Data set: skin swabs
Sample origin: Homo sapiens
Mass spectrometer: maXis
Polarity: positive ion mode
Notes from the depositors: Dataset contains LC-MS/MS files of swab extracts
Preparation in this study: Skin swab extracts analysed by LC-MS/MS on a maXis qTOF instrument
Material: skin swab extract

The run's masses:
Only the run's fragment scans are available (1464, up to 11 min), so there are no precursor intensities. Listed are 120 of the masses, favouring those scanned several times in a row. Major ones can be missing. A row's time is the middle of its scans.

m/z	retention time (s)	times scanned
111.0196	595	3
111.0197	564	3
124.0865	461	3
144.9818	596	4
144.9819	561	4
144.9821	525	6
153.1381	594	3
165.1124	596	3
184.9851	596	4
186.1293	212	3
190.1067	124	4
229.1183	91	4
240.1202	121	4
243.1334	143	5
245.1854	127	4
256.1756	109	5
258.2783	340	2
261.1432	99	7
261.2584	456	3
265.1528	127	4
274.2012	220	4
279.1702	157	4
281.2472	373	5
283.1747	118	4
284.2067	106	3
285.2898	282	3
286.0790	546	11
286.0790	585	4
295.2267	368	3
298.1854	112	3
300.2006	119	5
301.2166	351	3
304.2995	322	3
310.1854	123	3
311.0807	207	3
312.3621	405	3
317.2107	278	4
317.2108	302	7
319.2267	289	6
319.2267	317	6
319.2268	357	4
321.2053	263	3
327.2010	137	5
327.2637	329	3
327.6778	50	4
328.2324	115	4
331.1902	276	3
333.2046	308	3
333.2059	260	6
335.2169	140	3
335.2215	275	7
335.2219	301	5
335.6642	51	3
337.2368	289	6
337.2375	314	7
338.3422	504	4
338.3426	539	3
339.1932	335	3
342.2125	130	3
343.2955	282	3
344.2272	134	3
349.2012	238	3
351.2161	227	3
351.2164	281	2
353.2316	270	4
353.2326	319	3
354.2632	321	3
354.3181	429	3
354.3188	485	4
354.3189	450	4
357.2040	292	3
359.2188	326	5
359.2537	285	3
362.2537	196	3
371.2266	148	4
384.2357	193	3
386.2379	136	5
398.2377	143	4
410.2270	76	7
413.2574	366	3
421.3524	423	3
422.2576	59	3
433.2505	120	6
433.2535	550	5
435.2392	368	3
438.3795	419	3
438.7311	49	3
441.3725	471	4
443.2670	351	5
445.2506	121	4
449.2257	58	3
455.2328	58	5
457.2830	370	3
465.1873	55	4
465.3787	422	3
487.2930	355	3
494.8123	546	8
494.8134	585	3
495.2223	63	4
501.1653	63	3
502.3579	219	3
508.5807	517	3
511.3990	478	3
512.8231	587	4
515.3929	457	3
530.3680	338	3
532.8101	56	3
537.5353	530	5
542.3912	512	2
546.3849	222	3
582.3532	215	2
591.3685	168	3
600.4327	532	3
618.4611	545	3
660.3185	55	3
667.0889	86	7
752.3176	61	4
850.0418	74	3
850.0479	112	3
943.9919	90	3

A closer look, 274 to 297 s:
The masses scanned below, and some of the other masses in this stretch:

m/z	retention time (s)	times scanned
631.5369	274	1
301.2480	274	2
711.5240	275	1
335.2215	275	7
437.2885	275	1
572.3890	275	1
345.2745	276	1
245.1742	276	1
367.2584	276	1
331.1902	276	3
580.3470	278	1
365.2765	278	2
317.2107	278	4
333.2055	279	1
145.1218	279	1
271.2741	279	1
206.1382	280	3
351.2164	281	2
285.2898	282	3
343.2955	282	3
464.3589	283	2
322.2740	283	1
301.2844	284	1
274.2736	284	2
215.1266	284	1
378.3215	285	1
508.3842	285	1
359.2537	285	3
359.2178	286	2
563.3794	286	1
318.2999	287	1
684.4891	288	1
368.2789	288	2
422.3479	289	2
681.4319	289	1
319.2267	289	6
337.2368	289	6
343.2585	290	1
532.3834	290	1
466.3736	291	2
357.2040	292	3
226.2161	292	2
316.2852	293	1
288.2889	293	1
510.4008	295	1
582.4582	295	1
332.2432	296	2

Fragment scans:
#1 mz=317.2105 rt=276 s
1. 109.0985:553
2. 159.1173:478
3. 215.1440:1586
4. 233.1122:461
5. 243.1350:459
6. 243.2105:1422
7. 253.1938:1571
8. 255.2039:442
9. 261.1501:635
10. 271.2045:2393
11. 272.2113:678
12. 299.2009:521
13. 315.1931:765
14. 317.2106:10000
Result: Likely formula C20H28O3 ([M+H]+, ion C20H29O3+). Class: Prenol lipids.
Structure candidates, most likely first: 7-oxo-13-epi-pimara-8,15-dien-18-oic acid, C=CC1(C)CCC2=C(C1)C(=O)CC1C(C)(C(=O)O)CCCC21C as [M+H]+, p=14% | CC(C)C1(O)C=C2C(=O)CC3C(C)(C(=O)O)CCCC3(C)C2CC1 as [M+H-H2O]+, p=4% | none of these, p=82%
Peak formulas, by exact mass: 317.2106 = C20H29O3+ (precursor) | 299.2009 = C20H27O2+ (loss of H2O) | 271.2045 = C19H27O+ (loss of CH2O2) | 261.1501 = C16H21O3+ (loss of C4H8) | 253.1938 = C19H25+ (loss of CH2O2 + H2O) | 243.2105 = C18H27+ (loss of C2H2O3) | 243.1350 = C16H19O2+ (loss of C4H10O) | 215.1440 = C15H19O+ | 159.1173 = C12H15+

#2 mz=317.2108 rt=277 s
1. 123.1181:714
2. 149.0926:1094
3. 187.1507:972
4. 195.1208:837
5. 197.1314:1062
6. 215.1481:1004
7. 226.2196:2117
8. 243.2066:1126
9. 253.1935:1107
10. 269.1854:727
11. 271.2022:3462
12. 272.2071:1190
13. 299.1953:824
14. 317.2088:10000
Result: Likely formula C20H28O3 ([M+H]+, ion C20H29O3+).

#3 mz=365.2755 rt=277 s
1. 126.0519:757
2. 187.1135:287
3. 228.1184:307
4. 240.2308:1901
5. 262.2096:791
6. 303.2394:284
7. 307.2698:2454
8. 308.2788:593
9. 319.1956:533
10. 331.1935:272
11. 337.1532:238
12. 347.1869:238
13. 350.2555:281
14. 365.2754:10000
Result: Lauramidopropyl betaine, CCCCCCCCCCCC(=O)NCCC[N+](C)(C)CC(=O)[O-] or a close isomer (C19H38N2O3, [M+Na]+).
Peak formulas, by exact mass: 365.2754 = C19H38N2NaO3+ (precursor) | 307.2698 = C17H36N2NaO+ (loss of C2H2O2) | 240.2308 = C15H30NO+ | 187.1135 = C13H15O+ | 126.0519 = C4H9NNaO2+

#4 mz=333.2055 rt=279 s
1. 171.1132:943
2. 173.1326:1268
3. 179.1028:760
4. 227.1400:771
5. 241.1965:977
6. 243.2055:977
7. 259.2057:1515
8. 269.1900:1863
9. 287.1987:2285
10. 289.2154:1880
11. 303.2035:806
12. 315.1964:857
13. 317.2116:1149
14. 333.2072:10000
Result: Likely formula C20H28O4 ([M+H]+, ion C20H29O4+).
Peak formulas, by exact mass: 333.2072 = C20H29O4+ (precursor) | 315.1964 = C20H27O3+ (loss of H2O) | 289.2154 = C19H29O2+ (loss of CO2) | 287.1987 = C19H27O2+ (loss of CH2O2) | 269.1900 = C19H25O+ (loss of CH2O2 + H2O) | 259.2057 = C18H27O+ (loss of C2H2O3) | 241.1965 = C18H25+ (loss of C2H4O4) | 227.1400 = C16H19O+ | 173.1326 = C13H17+

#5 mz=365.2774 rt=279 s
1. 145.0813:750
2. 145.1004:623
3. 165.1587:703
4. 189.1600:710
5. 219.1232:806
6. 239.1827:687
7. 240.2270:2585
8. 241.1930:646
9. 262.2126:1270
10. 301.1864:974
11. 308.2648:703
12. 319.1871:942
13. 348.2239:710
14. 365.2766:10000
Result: Ion formula probably C19H38N2NaO3+.

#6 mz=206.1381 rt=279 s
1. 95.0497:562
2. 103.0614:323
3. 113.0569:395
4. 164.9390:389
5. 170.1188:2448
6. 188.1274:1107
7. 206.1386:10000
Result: Likely formula C9H19NO4 ([M+H]+, ion C9H20NO4+). This scan alone may not settle the call.
Structure candidates for C9H19NO4 [M+H]+, most likely first: Dexpanthenol, CC(C)(CO)C(O)C(=O)NCCCO, p=27% | none of these, p=73%
Peak formulas, by exact mass: 206.1386 = C9H20NO4+ (precursor) | 188.1274 = C9H18NO3+ (loss of H2O) | 170.1188 = C9H16NO2+ (loss of 2 H2O) | 95.0497 = C6H7O+

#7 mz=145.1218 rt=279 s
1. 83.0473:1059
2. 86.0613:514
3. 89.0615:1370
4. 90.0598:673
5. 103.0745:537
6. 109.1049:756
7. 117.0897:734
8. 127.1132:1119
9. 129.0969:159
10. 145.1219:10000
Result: Likely formula C8H16O2 ([M+H]+, ion C8H17O2+).
Structure candidates for C8H16O2 [M+H]+, most likely first: octanoate, CCCCCCCC(=O)O, p=43% | Butyl isobutyrate, CCCCOC(=O)C(C)C, p=6% | Methyl heptanoate, CCCCCCC(=O)OC, p=6% | none of these, p=45%
Peak formulas, by exact mass: 145.1219 = C8H17O2+ (precursor) | 127.1132 = C8H15O+ (loss of H2O) | 117.0897 = C6H13O2+ (loss of C2H4) | 103.0745 = C5H11O2+ (loss of C3H6) | 83.0473 = C5H7O+

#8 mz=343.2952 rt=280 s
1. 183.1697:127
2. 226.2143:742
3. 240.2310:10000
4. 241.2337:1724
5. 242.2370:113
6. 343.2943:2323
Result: Appears at about the same time as scan 3, and together they fit one molecule, C19H38N2O3, as [M+Na]+ there and [M+H]+ here. That would make the ion C19H39N2O3+.
Peak formulas, by exact mass: 343.2943 = C19H39N2O3+ (precursor) | 240.2310 = C15H30NO+ | 226.2143 = C14H28NO+

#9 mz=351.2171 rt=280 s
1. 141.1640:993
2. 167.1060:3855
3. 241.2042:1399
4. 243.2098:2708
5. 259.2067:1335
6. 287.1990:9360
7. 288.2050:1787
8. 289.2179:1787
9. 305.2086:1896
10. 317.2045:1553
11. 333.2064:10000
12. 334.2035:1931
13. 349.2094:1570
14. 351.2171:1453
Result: Likely formula C20H30O5 ([M+H]+, ion C20H31O5+).
Peak formulas, by exact mass: 351.2171 = C20H31O5+ (precursor) | 333.2064 = C20H29O4+ (loss of H2O) | 305.2086 = C19H29O3+ (loss of CH2O2) | 289.2179 = C19H29O2+ (loss of CH2O3) | 287.1990 = C19H27O2+ (loss of CH2O2 + H2O) | 259.2067 = C18H27O+ (loss of C2H4O4) | 243.2098 = C18H27+ | 167.1060 = C10H15O2+ | 141.1640 = C10H21+

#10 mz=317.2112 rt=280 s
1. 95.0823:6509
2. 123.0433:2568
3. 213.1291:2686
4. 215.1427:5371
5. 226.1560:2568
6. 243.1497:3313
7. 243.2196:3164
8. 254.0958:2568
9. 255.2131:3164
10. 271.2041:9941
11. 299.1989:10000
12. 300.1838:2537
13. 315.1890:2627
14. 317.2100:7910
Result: Likely formula C20H28O3 ([M+H]+, ion C20H29O3+).

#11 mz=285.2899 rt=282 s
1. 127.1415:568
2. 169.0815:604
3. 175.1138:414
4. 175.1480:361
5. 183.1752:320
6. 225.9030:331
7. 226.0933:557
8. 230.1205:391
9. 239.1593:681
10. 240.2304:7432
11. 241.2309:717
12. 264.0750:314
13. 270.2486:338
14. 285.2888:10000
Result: Likely formula C17H36N2O ([M+H]+, ion C17H37N2O+). This scan alone may not settle the call.
Structure candidates for C17H36N2O [M+H]+, most likely first: N-[3-(Dimethylamino)propyl]dodecanamide, CCCCCCCCCCCC(=O)NCCCN(C)C, p=11% | N-[2-(dimethylamino)ethyl]tridecanamide, CCCCCCCCCCCCC(=O)NCCN(C)C, p=3% | none of these, p=86%
Peak formulas, by exact mass: 285.2888 = C17H37N2O+ (precursor) | 240.2304 = C15H30NO+ (loss of C2H7N) | 183.1752 = C12H23O+

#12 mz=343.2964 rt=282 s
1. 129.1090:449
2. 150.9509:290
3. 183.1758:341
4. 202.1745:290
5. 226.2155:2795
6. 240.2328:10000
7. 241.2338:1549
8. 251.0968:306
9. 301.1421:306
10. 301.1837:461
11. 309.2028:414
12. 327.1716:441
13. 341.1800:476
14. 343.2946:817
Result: Comes out with scan 3, and together they fit one molecule, C19H38N2O3, as [M+Na]+ there and [M+H]+ here. That would make the ion C19H39N2O3+.
Peak formulas, by exact mass: 343.2946 = C19H39N2O3+ (precursor) | 240.2328 = C15H30NO+ | 226.2155 = C14H28NO+

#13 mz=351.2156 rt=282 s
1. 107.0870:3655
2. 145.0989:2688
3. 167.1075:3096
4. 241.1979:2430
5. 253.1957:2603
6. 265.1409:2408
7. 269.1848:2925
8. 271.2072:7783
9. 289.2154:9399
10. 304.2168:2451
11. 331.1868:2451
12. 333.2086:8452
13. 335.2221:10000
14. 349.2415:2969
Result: Composition C20H31O5+; not identified further.

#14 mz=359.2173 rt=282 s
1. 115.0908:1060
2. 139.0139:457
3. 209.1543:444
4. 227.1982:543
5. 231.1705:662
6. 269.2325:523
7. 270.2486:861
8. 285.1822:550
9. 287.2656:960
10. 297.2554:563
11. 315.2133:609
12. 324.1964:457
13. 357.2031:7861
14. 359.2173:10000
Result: Ion formula probably C20H32NaO4+. This scan alone may not settle the call.

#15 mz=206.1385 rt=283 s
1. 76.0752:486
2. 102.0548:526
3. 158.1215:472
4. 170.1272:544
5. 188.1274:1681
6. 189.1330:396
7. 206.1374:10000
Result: Likely Dexpanthenol, CC(C)(CO)C(O)C(=O)NCCCO or a close isomer (C9H19NO4, [M+H]+). Class: Fatty Acyls.
Structure candidates for C9H19NO4 [M+H]+, most likely first: Dexpanthenol, CC(C)(CO)C(O)C(=O)NCCCO, p=37% | 2,2-dihydroxy-N-(3-hydroxypropyl)-3,3-dimethylbutanamide, CC(C)(C)C(O)(O)C(=O)NCCCO, p=3% | CC(O)CNC(=O)C(O)C(C)(C)CO (in silico), p=3% | none of these, p=57%
Peak formulas, by exact mass: 206.1374 = C9H20NO4+ (precursor) | 188.1274 = C9H18NO3+ (loss of H2O) | 102.0548 = C4H8NO2+ | 76.0752 = C3H10NO+

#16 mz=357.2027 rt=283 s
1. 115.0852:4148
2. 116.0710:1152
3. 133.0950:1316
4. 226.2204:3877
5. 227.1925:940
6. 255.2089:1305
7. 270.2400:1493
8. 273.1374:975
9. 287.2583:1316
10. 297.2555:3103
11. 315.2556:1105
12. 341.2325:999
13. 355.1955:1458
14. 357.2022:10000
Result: Composition C20H30NaO4+; not identified further. This ion alone may not settle the call. Some main peaks are unassigned, so the spectrum may be mixed.

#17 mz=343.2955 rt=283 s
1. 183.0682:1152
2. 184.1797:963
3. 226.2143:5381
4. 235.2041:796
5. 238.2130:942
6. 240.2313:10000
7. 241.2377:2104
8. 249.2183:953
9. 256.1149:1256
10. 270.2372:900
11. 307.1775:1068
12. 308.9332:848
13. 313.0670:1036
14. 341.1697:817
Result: Comes out with scan 3, and the two masses fit one molecule, C19H38N2O3, as [M+Na]+ there and [M+H]+ here. That would make the ion C19H39N2O3+.
Peak formulas, by exact mass: 240.2313 = C15H30NO+ | 226.2143 = C14H28NO+

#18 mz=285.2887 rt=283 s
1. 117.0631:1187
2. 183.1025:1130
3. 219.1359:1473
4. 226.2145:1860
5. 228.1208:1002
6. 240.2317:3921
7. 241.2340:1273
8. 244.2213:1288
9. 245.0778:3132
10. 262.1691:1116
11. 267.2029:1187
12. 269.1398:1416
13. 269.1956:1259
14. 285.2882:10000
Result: Ion formula probably C17H37N2O+. This scan alone may not settle the call.

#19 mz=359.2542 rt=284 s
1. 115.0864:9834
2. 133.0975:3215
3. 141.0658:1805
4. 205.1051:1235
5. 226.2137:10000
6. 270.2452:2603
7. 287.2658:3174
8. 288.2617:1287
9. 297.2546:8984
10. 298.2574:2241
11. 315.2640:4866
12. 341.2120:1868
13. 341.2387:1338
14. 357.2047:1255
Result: Likely formula C18H34N2O5 ([M+H]+, ion C18H35N2O5+).
Peak formulas, by exact mass: 315.2640 = C17H35N2O3+ (loss of CO2) | 297.2546 = C17H33N2O2+ (loss of CH2O3) | 287.2658 = C16H35N2O2+ (loss of C2O3) | 270.2452 = C16H32NO2+ (loss of C2H3NO3) | 226.2137 = C14H28NO+ | 205.1051 = C9H17O5+ | 141.0658 = C6H9N2O2+ | 133.0975 = C5H13N2O2+ | 115.0864 = C5H11N2O+

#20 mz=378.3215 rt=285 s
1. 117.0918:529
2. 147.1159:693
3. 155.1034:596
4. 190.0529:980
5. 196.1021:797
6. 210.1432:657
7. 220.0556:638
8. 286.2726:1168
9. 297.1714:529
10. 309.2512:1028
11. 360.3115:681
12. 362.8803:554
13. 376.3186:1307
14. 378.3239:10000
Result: Mass differences fit H2O to 360.3115.

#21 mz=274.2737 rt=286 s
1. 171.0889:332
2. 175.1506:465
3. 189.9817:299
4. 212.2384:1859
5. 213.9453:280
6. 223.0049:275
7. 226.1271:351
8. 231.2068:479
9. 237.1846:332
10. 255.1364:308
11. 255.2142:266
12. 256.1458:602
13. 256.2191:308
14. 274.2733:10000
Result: Composition C16H36NO2+; not identified further.

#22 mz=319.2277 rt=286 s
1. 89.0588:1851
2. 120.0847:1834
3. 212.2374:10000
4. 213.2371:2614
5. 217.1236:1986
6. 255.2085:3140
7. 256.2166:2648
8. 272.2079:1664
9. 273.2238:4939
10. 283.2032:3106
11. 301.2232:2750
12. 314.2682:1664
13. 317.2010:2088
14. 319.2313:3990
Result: Likely formula C20H30O3 ([M+H]+, ion C20H31O3+).

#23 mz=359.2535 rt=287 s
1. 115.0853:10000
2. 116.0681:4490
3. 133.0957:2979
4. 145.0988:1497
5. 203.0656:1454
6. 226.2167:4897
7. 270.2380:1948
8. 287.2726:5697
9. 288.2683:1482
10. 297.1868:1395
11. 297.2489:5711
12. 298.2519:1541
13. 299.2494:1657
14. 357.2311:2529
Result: Composition C18H35N2O5+; not identified further. This scan alone may not settle the call.

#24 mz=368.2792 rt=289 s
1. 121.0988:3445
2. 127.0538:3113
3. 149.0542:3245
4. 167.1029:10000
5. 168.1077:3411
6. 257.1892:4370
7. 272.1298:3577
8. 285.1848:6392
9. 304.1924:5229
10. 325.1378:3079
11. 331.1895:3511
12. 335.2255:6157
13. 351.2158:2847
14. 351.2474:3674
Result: Ion formula probably C21H38NO4+. Some main peaks are unassigned, so the spectrum may be mixed.

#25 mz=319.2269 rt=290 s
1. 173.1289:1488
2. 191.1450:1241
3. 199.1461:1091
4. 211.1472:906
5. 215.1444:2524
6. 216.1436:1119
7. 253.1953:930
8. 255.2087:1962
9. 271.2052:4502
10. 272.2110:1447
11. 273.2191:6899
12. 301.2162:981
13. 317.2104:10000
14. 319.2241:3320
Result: Composition C20H31O3+; not identified further.
Peak formulas, by exact mass: 319.2241 = C20H31O3+ (precursor) | 301.2162 = C20H29O2+ (loss of H2O) | 273.2191 = C19H29O+ (loss of CH2O2) | 271.2052 = C19H27O+ (loss of CH4O2) | 255.2087 = C19H27+ (loss of CH2O2 + H2O) | 253.1953 = C19H25+ | 215.1444 = C15H19O+ | 199.1461 = C15H19+ | 191.1450 = C13H19O+

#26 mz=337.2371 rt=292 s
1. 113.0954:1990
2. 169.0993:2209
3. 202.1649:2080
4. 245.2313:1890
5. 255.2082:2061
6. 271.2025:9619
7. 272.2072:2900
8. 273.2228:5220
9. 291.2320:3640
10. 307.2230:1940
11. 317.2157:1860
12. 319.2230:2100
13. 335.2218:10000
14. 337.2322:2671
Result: Composition C20H33O4+; not identified further.
Peak formulas, by exact mass: 319.2230 = C20H31O3+ (loss of H2O) | 307.2230 = C19H31O3+ (loss of CH2O) | 291.2320 = C19H31O2+ (loss of CH2O2) | 273.2228 = C19H29O+ (loss of CH2O2 + H2O) | 271.2025 = C19H27O+ | 255.2082 = C19H27+ | 169.0993 = C13H13+ | 113.0954 = C7H13O+

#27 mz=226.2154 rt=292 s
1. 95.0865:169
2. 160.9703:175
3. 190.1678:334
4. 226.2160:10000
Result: Ion formula probably C14H28NO+. This scan alone may not settle the call.

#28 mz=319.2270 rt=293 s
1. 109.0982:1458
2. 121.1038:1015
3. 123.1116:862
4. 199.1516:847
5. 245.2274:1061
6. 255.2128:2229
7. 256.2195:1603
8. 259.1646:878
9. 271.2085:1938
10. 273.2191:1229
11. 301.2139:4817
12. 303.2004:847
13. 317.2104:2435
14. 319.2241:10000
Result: Likely formula C20H30O3 ([M+H]+, ion C20H31O3+).

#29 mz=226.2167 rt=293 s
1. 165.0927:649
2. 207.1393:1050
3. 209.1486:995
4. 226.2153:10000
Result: Ion formula probably C14H28NO+. This scan alone may not settle the call.

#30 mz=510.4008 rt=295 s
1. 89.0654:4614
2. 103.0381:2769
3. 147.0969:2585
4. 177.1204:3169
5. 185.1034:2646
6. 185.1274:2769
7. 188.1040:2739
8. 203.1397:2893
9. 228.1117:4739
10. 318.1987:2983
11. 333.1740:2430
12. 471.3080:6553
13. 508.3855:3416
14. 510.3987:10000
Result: Ion formula probably C26H56NO8+. This ion alone may not settle the call. Some main peaks are unassigned, so the spectrum may be mixed.

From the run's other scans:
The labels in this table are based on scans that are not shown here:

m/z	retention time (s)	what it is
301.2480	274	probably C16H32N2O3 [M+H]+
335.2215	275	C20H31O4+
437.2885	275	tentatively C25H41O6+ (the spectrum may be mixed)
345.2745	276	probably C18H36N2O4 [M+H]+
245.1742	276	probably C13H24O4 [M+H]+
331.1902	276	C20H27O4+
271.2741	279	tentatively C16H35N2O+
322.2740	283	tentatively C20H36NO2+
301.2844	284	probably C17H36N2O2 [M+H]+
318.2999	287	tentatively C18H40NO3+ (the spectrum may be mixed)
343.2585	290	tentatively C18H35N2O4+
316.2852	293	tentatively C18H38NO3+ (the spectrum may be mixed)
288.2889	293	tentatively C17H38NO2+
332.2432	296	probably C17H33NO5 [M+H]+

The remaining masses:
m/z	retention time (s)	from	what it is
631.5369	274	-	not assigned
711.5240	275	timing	probably [2M+Na]+ of the molecule that gives 345.2745 (C18H36N2O4)
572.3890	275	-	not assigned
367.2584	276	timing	probably [M+Na]+ of the molecule that gives 345.2745 (C18H36N2O4)
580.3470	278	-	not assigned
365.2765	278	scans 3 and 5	Lauramidopropyl betaine or an isomer, C19H38N2O3 [M+Na]+, usually a lab contaminant
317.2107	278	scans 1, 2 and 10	probably C20H28O3 [M+H]+
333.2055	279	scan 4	probably C20H28O4 [M+H]+
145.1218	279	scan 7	probably C8H16O2 [M+H]+
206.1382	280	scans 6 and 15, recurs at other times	likely Dexpanthenol or an isomer, C9H19NO4 [M+H]+ (perhaps background, or a peak's tail)
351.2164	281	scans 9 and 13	probably C20H30O5 [M+H]+
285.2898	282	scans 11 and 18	probably C17H36N2O [M+H]+
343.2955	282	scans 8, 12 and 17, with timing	probably [M+H]+ of the molecule that gives 365.2765 (Lauramidopropyl betaine or an isomer), usually a lab contaminant
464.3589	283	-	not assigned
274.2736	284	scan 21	probably C16H36NO2+
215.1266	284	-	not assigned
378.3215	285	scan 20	not assigned
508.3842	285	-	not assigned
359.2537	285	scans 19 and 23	probably C18H34N2O5 [M+H]+
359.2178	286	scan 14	tentatively C20H32NaO4+
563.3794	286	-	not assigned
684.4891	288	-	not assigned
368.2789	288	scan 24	tentatively C21H38NO4+ (the spectrum may be mixed)
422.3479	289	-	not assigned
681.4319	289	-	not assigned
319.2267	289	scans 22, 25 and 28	probably C20H30O3 [M+H]+
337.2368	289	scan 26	C20H33O4+
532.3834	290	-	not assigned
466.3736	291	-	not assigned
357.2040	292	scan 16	probably C20H30NaO4+ (the spectrum may be mixed)
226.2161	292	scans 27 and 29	tentatively C14H28NO+
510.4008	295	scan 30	tentatively C26H56NO8+ (the spectrum may be mixed)
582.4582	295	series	probably an ethoxylated polymer, in a series 44.026 Da apart in neutral mass

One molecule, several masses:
- At 276 s, 3 masses probably come from one molecule, C18H36N2O4: 345.2745 [M+H]+, 367.2584 [M+Na]+ and 711.5240 [2M+Na]+.
- At 278 s, 2 masses probably come from one molecule, Lauramidopropyl betaine or an isomer (C19H38N2O3), usually a lab contaminant: 365.2765 [M+Na]+ and 343.2955 [M+H]+.